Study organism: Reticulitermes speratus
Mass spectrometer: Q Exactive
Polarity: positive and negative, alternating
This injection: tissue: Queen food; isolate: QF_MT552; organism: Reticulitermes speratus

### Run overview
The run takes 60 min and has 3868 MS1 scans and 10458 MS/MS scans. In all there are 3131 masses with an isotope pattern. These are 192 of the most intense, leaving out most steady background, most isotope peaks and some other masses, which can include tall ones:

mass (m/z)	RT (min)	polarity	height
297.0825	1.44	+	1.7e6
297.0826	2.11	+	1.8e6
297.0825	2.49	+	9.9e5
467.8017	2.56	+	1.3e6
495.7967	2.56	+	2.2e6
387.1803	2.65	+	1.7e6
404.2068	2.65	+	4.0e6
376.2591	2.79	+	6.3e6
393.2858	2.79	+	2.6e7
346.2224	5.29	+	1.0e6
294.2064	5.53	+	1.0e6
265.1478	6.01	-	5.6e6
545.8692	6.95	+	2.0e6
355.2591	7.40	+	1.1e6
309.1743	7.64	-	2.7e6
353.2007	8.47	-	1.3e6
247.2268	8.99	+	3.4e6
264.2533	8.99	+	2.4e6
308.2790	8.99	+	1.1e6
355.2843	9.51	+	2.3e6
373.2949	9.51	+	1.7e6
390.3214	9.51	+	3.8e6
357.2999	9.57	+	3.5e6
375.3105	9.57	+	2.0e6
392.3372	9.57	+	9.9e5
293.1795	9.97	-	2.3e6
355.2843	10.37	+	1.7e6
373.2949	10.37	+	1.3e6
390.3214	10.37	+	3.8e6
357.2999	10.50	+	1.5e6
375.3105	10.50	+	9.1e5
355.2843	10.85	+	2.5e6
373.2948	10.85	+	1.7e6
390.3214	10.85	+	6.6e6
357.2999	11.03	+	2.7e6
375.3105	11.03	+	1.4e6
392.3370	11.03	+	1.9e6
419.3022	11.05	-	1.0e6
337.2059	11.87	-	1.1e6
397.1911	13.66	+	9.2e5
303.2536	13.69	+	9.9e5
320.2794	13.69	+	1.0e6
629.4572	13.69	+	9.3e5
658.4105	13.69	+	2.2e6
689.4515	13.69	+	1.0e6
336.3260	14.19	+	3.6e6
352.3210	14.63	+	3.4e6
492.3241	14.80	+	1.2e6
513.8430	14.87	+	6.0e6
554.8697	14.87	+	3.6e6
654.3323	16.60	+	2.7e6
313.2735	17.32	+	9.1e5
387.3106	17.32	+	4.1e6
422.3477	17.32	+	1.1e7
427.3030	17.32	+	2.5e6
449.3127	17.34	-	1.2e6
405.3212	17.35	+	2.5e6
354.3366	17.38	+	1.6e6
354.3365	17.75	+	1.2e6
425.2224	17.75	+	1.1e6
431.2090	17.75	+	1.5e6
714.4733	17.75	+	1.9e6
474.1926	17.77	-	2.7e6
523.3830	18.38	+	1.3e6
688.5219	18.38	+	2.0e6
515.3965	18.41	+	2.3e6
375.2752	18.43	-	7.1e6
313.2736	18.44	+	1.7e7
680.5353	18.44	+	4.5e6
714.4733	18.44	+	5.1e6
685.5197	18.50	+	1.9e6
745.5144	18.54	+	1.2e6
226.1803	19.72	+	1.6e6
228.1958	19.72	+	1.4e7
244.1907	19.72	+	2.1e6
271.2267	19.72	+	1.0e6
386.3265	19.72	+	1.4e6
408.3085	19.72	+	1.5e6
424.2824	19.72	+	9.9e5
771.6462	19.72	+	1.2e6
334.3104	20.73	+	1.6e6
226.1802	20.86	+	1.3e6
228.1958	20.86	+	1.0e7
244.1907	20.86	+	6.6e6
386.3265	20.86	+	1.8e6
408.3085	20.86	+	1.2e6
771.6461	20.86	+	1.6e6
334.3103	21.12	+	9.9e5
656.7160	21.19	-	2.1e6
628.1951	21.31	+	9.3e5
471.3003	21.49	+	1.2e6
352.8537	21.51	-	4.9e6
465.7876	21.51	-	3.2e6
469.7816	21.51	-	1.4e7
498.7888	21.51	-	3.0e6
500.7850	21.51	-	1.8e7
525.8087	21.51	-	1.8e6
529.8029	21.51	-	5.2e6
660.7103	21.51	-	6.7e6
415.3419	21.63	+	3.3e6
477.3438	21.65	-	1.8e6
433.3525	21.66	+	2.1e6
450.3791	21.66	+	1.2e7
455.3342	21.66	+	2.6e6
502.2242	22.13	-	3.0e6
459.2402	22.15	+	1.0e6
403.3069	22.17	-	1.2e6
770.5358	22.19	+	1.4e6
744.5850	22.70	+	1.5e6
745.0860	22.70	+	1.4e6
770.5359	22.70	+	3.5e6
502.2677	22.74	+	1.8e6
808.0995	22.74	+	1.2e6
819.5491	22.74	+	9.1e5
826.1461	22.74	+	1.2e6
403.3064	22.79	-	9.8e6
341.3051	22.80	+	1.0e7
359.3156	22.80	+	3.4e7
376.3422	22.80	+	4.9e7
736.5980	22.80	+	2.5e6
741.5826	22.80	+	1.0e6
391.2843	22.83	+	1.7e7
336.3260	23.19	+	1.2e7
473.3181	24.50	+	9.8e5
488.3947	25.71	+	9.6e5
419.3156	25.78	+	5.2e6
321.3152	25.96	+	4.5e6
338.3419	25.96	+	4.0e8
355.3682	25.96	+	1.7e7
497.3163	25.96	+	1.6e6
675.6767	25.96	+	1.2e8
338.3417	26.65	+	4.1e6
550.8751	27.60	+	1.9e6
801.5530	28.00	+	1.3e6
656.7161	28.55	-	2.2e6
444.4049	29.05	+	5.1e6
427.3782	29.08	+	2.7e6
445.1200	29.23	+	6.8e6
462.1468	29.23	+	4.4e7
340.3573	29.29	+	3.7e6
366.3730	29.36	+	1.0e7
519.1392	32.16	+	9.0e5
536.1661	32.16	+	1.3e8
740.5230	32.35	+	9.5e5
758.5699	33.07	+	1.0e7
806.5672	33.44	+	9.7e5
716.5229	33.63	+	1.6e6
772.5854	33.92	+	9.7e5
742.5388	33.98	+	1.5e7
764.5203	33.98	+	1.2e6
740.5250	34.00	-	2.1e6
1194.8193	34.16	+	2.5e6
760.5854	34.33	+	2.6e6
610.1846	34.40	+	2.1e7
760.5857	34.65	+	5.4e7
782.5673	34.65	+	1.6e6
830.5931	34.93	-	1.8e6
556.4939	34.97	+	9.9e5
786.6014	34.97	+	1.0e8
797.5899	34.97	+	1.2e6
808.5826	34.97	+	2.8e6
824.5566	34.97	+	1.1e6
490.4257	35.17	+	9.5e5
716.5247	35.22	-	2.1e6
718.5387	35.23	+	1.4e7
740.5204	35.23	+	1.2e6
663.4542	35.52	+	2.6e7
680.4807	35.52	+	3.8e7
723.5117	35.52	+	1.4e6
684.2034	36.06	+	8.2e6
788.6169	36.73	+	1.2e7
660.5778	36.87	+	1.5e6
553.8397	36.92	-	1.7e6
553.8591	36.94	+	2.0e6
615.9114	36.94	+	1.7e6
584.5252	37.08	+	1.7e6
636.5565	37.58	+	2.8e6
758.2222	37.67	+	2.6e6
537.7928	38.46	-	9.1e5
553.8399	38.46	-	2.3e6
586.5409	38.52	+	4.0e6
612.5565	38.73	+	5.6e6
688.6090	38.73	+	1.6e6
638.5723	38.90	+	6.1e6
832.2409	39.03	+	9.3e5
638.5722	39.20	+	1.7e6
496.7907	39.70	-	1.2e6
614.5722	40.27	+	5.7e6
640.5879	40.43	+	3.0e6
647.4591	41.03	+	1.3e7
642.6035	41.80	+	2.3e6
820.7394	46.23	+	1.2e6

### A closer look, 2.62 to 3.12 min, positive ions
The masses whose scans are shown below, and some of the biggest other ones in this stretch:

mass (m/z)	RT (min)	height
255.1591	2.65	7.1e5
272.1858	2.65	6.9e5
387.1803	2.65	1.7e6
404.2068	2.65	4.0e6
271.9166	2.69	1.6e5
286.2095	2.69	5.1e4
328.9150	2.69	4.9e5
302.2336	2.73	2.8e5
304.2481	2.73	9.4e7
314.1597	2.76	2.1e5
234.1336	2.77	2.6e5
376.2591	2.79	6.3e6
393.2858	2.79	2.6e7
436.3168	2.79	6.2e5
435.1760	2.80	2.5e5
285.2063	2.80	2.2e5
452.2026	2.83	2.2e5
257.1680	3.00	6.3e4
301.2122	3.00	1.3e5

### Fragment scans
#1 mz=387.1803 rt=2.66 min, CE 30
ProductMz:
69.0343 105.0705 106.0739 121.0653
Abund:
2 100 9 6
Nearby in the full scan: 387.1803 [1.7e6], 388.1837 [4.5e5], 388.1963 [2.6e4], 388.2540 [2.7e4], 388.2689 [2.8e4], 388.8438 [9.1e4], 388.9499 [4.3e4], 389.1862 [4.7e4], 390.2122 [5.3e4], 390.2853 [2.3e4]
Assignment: [M+H]+ of C22H26O6; best candidate, uncertain: Cc1ccc(C2OC3COC(c4ccc(C)cc4)OC3C(C(O)CO)O2)cc1.
Ranked candidates for C22H26O6 [M+H]+: Cc1ccc(C2OC3COC(c4ccc(C)cc4)OC3C(C(O)CO)O2)cc1, p=0.51; Cc1ccc(C2OCC(C3OC(c4ccc(C)cc4)OC3C(O)CO)O2)cc1, p=0.05; Cc1ccc(C2OCC(C(O)C(O)C3COC(c4ccc(C)cc4)O3)O2)cc1, p=0.04; other, p=0.40
Peak assignments: 121.0653: C8H9O+; 105.0705: C8H9+

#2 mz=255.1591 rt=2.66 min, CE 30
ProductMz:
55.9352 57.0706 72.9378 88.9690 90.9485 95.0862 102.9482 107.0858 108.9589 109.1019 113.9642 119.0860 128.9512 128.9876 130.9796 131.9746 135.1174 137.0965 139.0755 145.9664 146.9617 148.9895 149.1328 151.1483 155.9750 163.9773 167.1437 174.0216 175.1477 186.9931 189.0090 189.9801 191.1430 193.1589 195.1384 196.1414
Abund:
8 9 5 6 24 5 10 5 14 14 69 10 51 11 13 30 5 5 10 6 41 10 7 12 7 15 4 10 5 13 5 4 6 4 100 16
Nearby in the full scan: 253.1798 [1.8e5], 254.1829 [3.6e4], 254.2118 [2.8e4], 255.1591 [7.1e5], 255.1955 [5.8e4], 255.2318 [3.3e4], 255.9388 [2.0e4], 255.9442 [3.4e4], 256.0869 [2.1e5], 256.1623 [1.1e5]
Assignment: Likely formula C14H22O4 ([M+H]+, ion C14H23O4+). Much of the strong signal is not assigned to this ion.

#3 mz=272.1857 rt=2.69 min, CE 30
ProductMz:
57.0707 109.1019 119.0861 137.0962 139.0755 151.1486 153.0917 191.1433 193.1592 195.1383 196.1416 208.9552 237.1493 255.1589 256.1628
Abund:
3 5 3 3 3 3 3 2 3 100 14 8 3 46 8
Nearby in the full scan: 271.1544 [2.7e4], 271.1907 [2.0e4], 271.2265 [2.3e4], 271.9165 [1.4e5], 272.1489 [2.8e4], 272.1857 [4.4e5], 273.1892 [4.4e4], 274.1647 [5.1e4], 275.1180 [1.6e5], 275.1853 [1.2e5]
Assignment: Comes out with scan 2, and the two masses fit one molecule, C14H22O4, as [M+H]+ there and [M+NH4]+ here. So this ion is probably C14H26NO4+.
Ranked candidates for C14H22O4 [M+NH4]+: CCC1(C(C)C)OC(=O)C(=C(C)OC(C)=O)C1C, p=0.17; CC(C)(C)CC(C)(C)C1=CC(=O)OC1CC(=O)O, p=0.06; CCC1(CC)OC(=O)C(=C(C)OC(C)=O)C1(C)C, p=0.05; other, p=0.72
Peak assignments: 255.1589: C14H23O4+; 195.1383: C12H19O2+; 109.1019: C8H13+

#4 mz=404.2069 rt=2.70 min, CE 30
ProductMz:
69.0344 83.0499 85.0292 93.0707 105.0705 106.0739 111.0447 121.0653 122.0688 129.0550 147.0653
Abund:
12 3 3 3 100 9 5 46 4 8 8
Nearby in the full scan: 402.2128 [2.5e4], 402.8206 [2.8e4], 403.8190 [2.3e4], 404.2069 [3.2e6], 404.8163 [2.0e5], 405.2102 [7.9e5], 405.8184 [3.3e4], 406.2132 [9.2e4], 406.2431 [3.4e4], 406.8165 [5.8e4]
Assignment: Appears at about the same time as scan 1, and together they fit one molecule, C22H26O6, as [M+H]+ there and [M+NH4]+ here. That would make the ion C22H30NO6+.
Ranked candidates for C22H26O6 [M+NH4]+: Cc1ccc(C2OC3COC(c4ccc(C)cc4)OC3C(C(O)CO)O2)cc1, p=0.47; Cc1ccc(C2OCC(C(O)C(O)C3COC(c4ccc(C)cc4)O3)O2)cc1, p=0.09; Cc1ccccc1C1OC2COC(c3ccccc3C)OC2C(C(O)CO)O1, p=0.04; Cc1ccc(C2OCC(C3OC(c4ccc(C)cc4)OC3C(O)CO)O2)cc1, p=0.03; other, p=0.37
Peak assignments: 147.0653: C6H11O4+; 129.0550: C6H9O3+; 121.0653: C8H9O+; 111.0447: C6H7O2+; 105.0705: C8H9+; 69.0344: C4H5O+

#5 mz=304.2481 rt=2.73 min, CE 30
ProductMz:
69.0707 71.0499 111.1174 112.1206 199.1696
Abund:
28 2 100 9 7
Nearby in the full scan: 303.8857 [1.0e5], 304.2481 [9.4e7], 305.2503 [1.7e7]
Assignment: [M+NH4]+ of C16H30O4, probably 2,2,4-Trimethyl-1,3-pentadienol diisobutyrate, CC(C)C(=O)OCC(C)(C)C(OC(=O)C(C)C)C(C)C. Likely class: Carboxylic acids and derivatives.
Ranked candidates for C16H30O4 [M+NH4]+: 2,2,4-Trimethyl-1,3-pentadienol diisobutyrate, CC(C)C(=O)OCC(C)(C)C(OC(=O)C(C)C)C(C)C, p=0.87; (3-butanoyloxy-2,2,4-trimethylpentyl) butanoate, CCCC(=O)OCC(C)(C)C(OC(=O)CCC)C(C)C, p=0.04; other, p=0.09
Peak assignments: 199.1696: C12H23O2+; 111.1174: C8H15+; 69.0707: C5H9+

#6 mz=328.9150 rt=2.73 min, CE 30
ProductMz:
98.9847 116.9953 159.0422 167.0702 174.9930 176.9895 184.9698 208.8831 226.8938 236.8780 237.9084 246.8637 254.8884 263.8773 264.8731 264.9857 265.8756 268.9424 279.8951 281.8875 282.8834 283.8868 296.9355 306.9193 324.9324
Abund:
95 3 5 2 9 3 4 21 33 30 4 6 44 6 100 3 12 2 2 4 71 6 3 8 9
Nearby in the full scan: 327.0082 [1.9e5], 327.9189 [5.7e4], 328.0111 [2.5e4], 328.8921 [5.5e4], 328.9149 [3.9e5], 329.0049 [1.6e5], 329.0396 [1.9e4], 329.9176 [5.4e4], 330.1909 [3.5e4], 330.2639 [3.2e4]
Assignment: Likely inorganic or metal-containing ion.

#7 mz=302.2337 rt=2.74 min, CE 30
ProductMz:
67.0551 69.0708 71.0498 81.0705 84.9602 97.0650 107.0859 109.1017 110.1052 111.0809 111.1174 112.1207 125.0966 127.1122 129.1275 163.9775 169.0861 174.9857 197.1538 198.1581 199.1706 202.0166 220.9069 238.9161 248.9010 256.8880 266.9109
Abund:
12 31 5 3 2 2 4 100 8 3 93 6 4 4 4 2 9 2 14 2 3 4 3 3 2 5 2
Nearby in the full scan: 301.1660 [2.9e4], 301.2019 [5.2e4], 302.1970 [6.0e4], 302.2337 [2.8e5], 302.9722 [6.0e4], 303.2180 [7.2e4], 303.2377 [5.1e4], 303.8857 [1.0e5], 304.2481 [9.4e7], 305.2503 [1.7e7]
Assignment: Best ion formula, uncertain: C16H32NO4+.
Ranked candidates for C16H28O4 [M+NH4]+: CC(C)C(=O)OC1C(C)(C)C(OC(=O)C(C)C)C1(C)C, p=0.06; (3-butanoyloxy-2,2,4,4-tetramethylcyclobutyl) butanoate, CCCC(=O)OC1C(C)(C)C(OC(=O)CCC)C1(C)C, p=0.04; other, p=0.90
Peak assignments: 197.1538: C12H21O2+; 127.1122: C8H15O+; 125.0966: C8H13O+; 111.1174: C8H15+; 109.1017: C8H13+; 71.0498: C4H7O+; 69.0708: C5H9+; 67.0551: C5H7+

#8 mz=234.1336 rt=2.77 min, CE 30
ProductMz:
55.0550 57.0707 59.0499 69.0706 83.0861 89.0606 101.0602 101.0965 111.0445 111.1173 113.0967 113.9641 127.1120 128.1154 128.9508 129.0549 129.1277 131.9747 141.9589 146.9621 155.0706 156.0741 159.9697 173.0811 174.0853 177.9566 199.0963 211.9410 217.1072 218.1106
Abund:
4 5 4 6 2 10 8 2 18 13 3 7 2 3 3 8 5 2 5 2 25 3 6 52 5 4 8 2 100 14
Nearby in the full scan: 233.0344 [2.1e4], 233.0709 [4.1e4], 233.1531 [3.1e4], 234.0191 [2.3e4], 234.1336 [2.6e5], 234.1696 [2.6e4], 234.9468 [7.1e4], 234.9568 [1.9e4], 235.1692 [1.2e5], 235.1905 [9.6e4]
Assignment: The ion is C10H20NO5+.
Peak assignments: 217.1072: C10H17O5+; 199.0963: C10H15O4+; 173.0811: C8H13O4+; 155.0706: C8H11O3+; 129.1277: C8H17O+; 129.0549: C6H9O3+; 111.1173: C8H15+; 111.0445: C6H7O2+; 101.0602: C5H9O2+; 89.0606: C4H9O2+; 69.0706: C5H9+; 59.0499: C3H7O+; 57.0707: C4H9+

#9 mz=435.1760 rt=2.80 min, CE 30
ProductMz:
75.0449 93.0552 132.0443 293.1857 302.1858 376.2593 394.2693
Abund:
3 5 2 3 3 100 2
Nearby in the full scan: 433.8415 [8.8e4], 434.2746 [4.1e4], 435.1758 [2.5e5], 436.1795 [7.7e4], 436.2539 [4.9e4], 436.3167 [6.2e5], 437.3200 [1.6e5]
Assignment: Best ion formula, uncertain: C21H27N2O8+. This ion alone may not settle the call. Much of the strong signal is not assigned to this ion.

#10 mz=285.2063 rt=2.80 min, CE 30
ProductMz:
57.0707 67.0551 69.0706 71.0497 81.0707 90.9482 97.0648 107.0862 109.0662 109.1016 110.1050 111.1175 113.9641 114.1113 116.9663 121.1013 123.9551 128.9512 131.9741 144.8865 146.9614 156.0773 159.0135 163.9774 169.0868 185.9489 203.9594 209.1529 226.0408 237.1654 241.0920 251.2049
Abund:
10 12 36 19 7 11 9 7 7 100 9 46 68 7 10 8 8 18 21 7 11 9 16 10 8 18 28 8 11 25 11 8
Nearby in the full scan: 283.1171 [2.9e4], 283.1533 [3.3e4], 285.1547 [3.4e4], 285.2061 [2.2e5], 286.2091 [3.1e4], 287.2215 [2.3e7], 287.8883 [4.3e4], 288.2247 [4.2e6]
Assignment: Best ion formula, uncertain: C16H29O4+. The call may need more than this one scan. Much of the strong signal is not assigned to this ion.

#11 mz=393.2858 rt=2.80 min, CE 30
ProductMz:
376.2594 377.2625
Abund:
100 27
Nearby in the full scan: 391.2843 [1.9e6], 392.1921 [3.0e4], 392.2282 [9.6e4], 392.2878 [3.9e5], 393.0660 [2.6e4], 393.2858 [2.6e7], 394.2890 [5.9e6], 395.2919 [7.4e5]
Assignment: [M+NH4]+ of C21H33N3O3; best candidate, uncertain: CC(C)(C)C(=O)Nc1cc(NC(=O)C(C)(C)C)cc(NC(=O)C(C)(C)C)c1. Likely class: Benzene and substituted derivatives.
Ranked candidates for C21H33N3O3 [M+NH4]+: CC(C)(C)C(=O)Nc1cc(NC(=O)C(C)(C)C)cc(NC(=O)C(C)(C)C)c1, p=0.65; N-[3,5-bis(2-methylbutanoylamino)phenyl]-2-methylbutanamide, CCC(C)C(=O)Nc1cc(NC(=O)C(C)CC)cc(NC(=O)C(C)CC)c1, p=0.05; other, p=0.30
Peak assignments: 376.2594: C21H34N3O3+

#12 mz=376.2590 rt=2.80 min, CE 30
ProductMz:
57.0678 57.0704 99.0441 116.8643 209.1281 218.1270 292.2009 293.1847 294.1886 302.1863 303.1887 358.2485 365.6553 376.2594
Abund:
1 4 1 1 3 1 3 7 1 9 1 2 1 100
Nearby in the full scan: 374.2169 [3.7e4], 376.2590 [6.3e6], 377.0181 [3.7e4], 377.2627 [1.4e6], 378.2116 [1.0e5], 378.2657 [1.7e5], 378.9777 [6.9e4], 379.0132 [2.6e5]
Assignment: Elutes with scan 11, and together they fit one molecule, C21H33N3O3, as [M+NH4]+ there and [M+H]+ here. [M+H]+ of C21H33N3O3; best candidate, uncertain: CC(C)(C)C(=O)Nc1cc(NC(=O)C(C)(C)C)cc(NC(=O)C(C)(C)C)c1. This ion alone may not settle the call.
Peak assignments: 376.2594: C21H34N3O3+ (precursor); 302.1863: C17H24N3O2+; 209.1281: C11H17N2O2+; 99.0441: C5H7O2+; 57.0704: C4H9+

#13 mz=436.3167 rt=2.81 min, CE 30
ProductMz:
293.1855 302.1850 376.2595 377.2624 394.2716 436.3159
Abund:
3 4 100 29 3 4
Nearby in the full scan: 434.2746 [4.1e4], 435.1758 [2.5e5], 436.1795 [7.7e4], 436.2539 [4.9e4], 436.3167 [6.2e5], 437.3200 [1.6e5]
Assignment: Candidate ion formulas, none certain: C24H42N3O4+, score 0.75. The first would be C24H41N3O4 as [M+H]+. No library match.

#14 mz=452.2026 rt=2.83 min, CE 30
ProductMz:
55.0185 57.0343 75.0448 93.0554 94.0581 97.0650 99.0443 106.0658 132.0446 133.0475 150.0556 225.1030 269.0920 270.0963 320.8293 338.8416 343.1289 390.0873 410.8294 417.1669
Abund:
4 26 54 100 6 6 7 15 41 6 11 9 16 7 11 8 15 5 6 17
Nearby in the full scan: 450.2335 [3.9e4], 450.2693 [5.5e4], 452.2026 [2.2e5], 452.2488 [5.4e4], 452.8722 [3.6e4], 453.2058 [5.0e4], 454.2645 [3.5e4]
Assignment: Likely formula C21H26N2O8 ([M+NH4]+, ion C21H30N3O8+). Likely class: Benzene and substituted derivatives.
Ranked candidates for C21H26N2O8 [M+NH4]+: O=C(Nc1ccc(Cc2ccc(NC(=O)OCC(O)CO)cc2)cc1)OCC(O)CO (in silico), p=0.21; O=C(Nc1ccc(Cc2ccc(NC(=O)OC(CO)CO)cc2)cc1)OC(CO)CO, p=0.06; other, p=0.73
Peak assignments: 417.1669: C21H25N2O7+; 343.1289: C18H19N2O5+; 225.1030: C14H13N2O+; 150.0556: C8H8NO2+; 132.0446: C8H6NO+; 106.0658: C7H8N+; 99.0443: C5H7O2+; 97.0650: C6H9O+; 93.0554: C3H9O3+; 75.0448: C3H7O2+; 57.0343: C3H5O+; 55.0185: C3H3O+

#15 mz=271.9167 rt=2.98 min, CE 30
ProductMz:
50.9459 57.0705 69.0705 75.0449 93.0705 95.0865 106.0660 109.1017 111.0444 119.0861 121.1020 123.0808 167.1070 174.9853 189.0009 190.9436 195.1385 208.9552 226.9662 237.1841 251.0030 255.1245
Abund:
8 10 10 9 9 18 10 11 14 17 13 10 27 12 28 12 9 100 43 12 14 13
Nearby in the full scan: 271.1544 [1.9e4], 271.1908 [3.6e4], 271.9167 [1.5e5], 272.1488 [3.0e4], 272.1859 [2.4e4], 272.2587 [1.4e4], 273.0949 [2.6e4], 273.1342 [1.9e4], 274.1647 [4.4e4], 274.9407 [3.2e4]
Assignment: No formula scored well. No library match.

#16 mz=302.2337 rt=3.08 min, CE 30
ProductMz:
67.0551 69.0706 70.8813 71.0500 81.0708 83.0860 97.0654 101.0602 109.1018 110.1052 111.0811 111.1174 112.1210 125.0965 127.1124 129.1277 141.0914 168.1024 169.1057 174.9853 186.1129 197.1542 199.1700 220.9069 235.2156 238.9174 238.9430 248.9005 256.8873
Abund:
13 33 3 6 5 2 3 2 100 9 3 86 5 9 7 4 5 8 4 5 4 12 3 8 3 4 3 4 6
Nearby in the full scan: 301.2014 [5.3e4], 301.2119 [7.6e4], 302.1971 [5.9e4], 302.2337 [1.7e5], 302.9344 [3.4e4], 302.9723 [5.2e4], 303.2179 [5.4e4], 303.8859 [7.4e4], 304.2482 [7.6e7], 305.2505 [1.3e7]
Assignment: Best ion formula, uncertain: C16H32NO4+. The spectrum may be mixed.
Ranked candidates for C16H28O4 [M+NH4]+: CC(C)C(=O)OC1C(C)(C)C(OC(=O)C(C)C)C1(C)C, p=0.06; (3-butanoyloxy-2,2,4,4-tetramethylcyclobutyl) butanoate, CCCC(=O)OC1C(C)(C)C(OC(=O)CCC)C1(C)C, p=0.04; other, p=0.90
Peak assignments: 197.1542: C12H21O2+; 186.1129: C9H16NO3+; 141.0914: C8H13O2+; 129.1277: C8H17O+; 127.1124: C8H15O+; 125.0965: C8H13O+; 111.1174: C8H15+; 109.1018: C8H13+; 81.0708: C6H9+; 71.0500: C4H7O+; 69.0706: C5H9+; 67.0551: C5H7+

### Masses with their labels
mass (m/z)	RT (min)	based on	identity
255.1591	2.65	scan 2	probably C14H22O4 [M+H]+ (the spectrum may be mixed)
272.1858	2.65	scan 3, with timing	probably [M+NH4]+ of the molecule that gives 255.1591 (C14H22O4)
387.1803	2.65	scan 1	tentatively Cc1ccc(C2OC3COC(c4ccc(C)cc4)OC3C(C(O)CO)O2)cc1, C22H26O6 [M+H]+
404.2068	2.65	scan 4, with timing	probably [M+NH4]+ of the molecule that gives 387.1803 (C22H26O6)
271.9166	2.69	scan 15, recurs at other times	unassigned (perhaps background, or a peak's tail)
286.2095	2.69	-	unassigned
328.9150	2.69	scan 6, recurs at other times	probably an inorganic or metal-containing ion (perhaps background, or a peak's tail)
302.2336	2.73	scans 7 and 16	tentatively C16H32NO4+
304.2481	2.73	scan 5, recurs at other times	likely 2,2,4-Trimethyl-1,3-pentadienol diisobutyrate, C16H30O4 [M+NH4]+, usually a lab contaminant (perhaps background, or a peak's tail)
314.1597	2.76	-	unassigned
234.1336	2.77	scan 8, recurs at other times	C10H20NO5+ (perhaps background, or a peak's tail)
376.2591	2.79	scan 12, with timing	probably [M+H]+ of the molecule that gives 393.2858 (C21H33N3O3), usually a lab contaminant
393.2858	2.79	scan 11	tentatively CC(C)(C)C(=O)Nc1cc(NC(=O)C(C)(C)C)cc(NC(=O)C(C)(C)C)c1, C21H33N3O3 [M+NH4]+, usually a lab contaminant
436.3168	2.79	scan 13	unassigned
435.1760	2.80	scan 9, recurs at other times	tentatively C21H27N2O8+ (the spectrum may be mixed) (perhaps background, or a peak's tail)
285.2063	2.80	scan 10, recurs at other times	tentatively C16H29O4+ (the spectrum may be mixed) (perhaps background, or a peak's tail)
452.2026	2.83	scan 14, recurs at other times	probably C21H26N2O8 [M+NH4]+ (perhaps background, or a peak's tail)
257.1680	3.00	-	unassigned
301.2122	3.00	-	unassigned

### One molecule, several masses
- At 2.65 min, 2 masses probably come from one molecule, tentatively Cc1ccc(C2OC3COC(c4ccc(C)cc4)OC3C(C(O)CO)O2)cc1 (C22H26O6): 387.1803 [M+H]+ and 404.2068 [M+NH4]+.
- At 2.65 min, 2 masses probably come from one molecule, C14H22O4: 255.1591 [M+H]+ and 272.1858 [M+NH4]+.
- At 2.79 min, 2 masses probably come from one molecule, tentatively CC(C)(C)C(=O)Nc1cc(NC(=O)C(C)(C)C)cc(NC(=O)C(C)(C)C)c1 (C21H33N3O3), usually a lab contaminant: 393.2858 [M+NH4]+ and 376.2591 [M+H]+.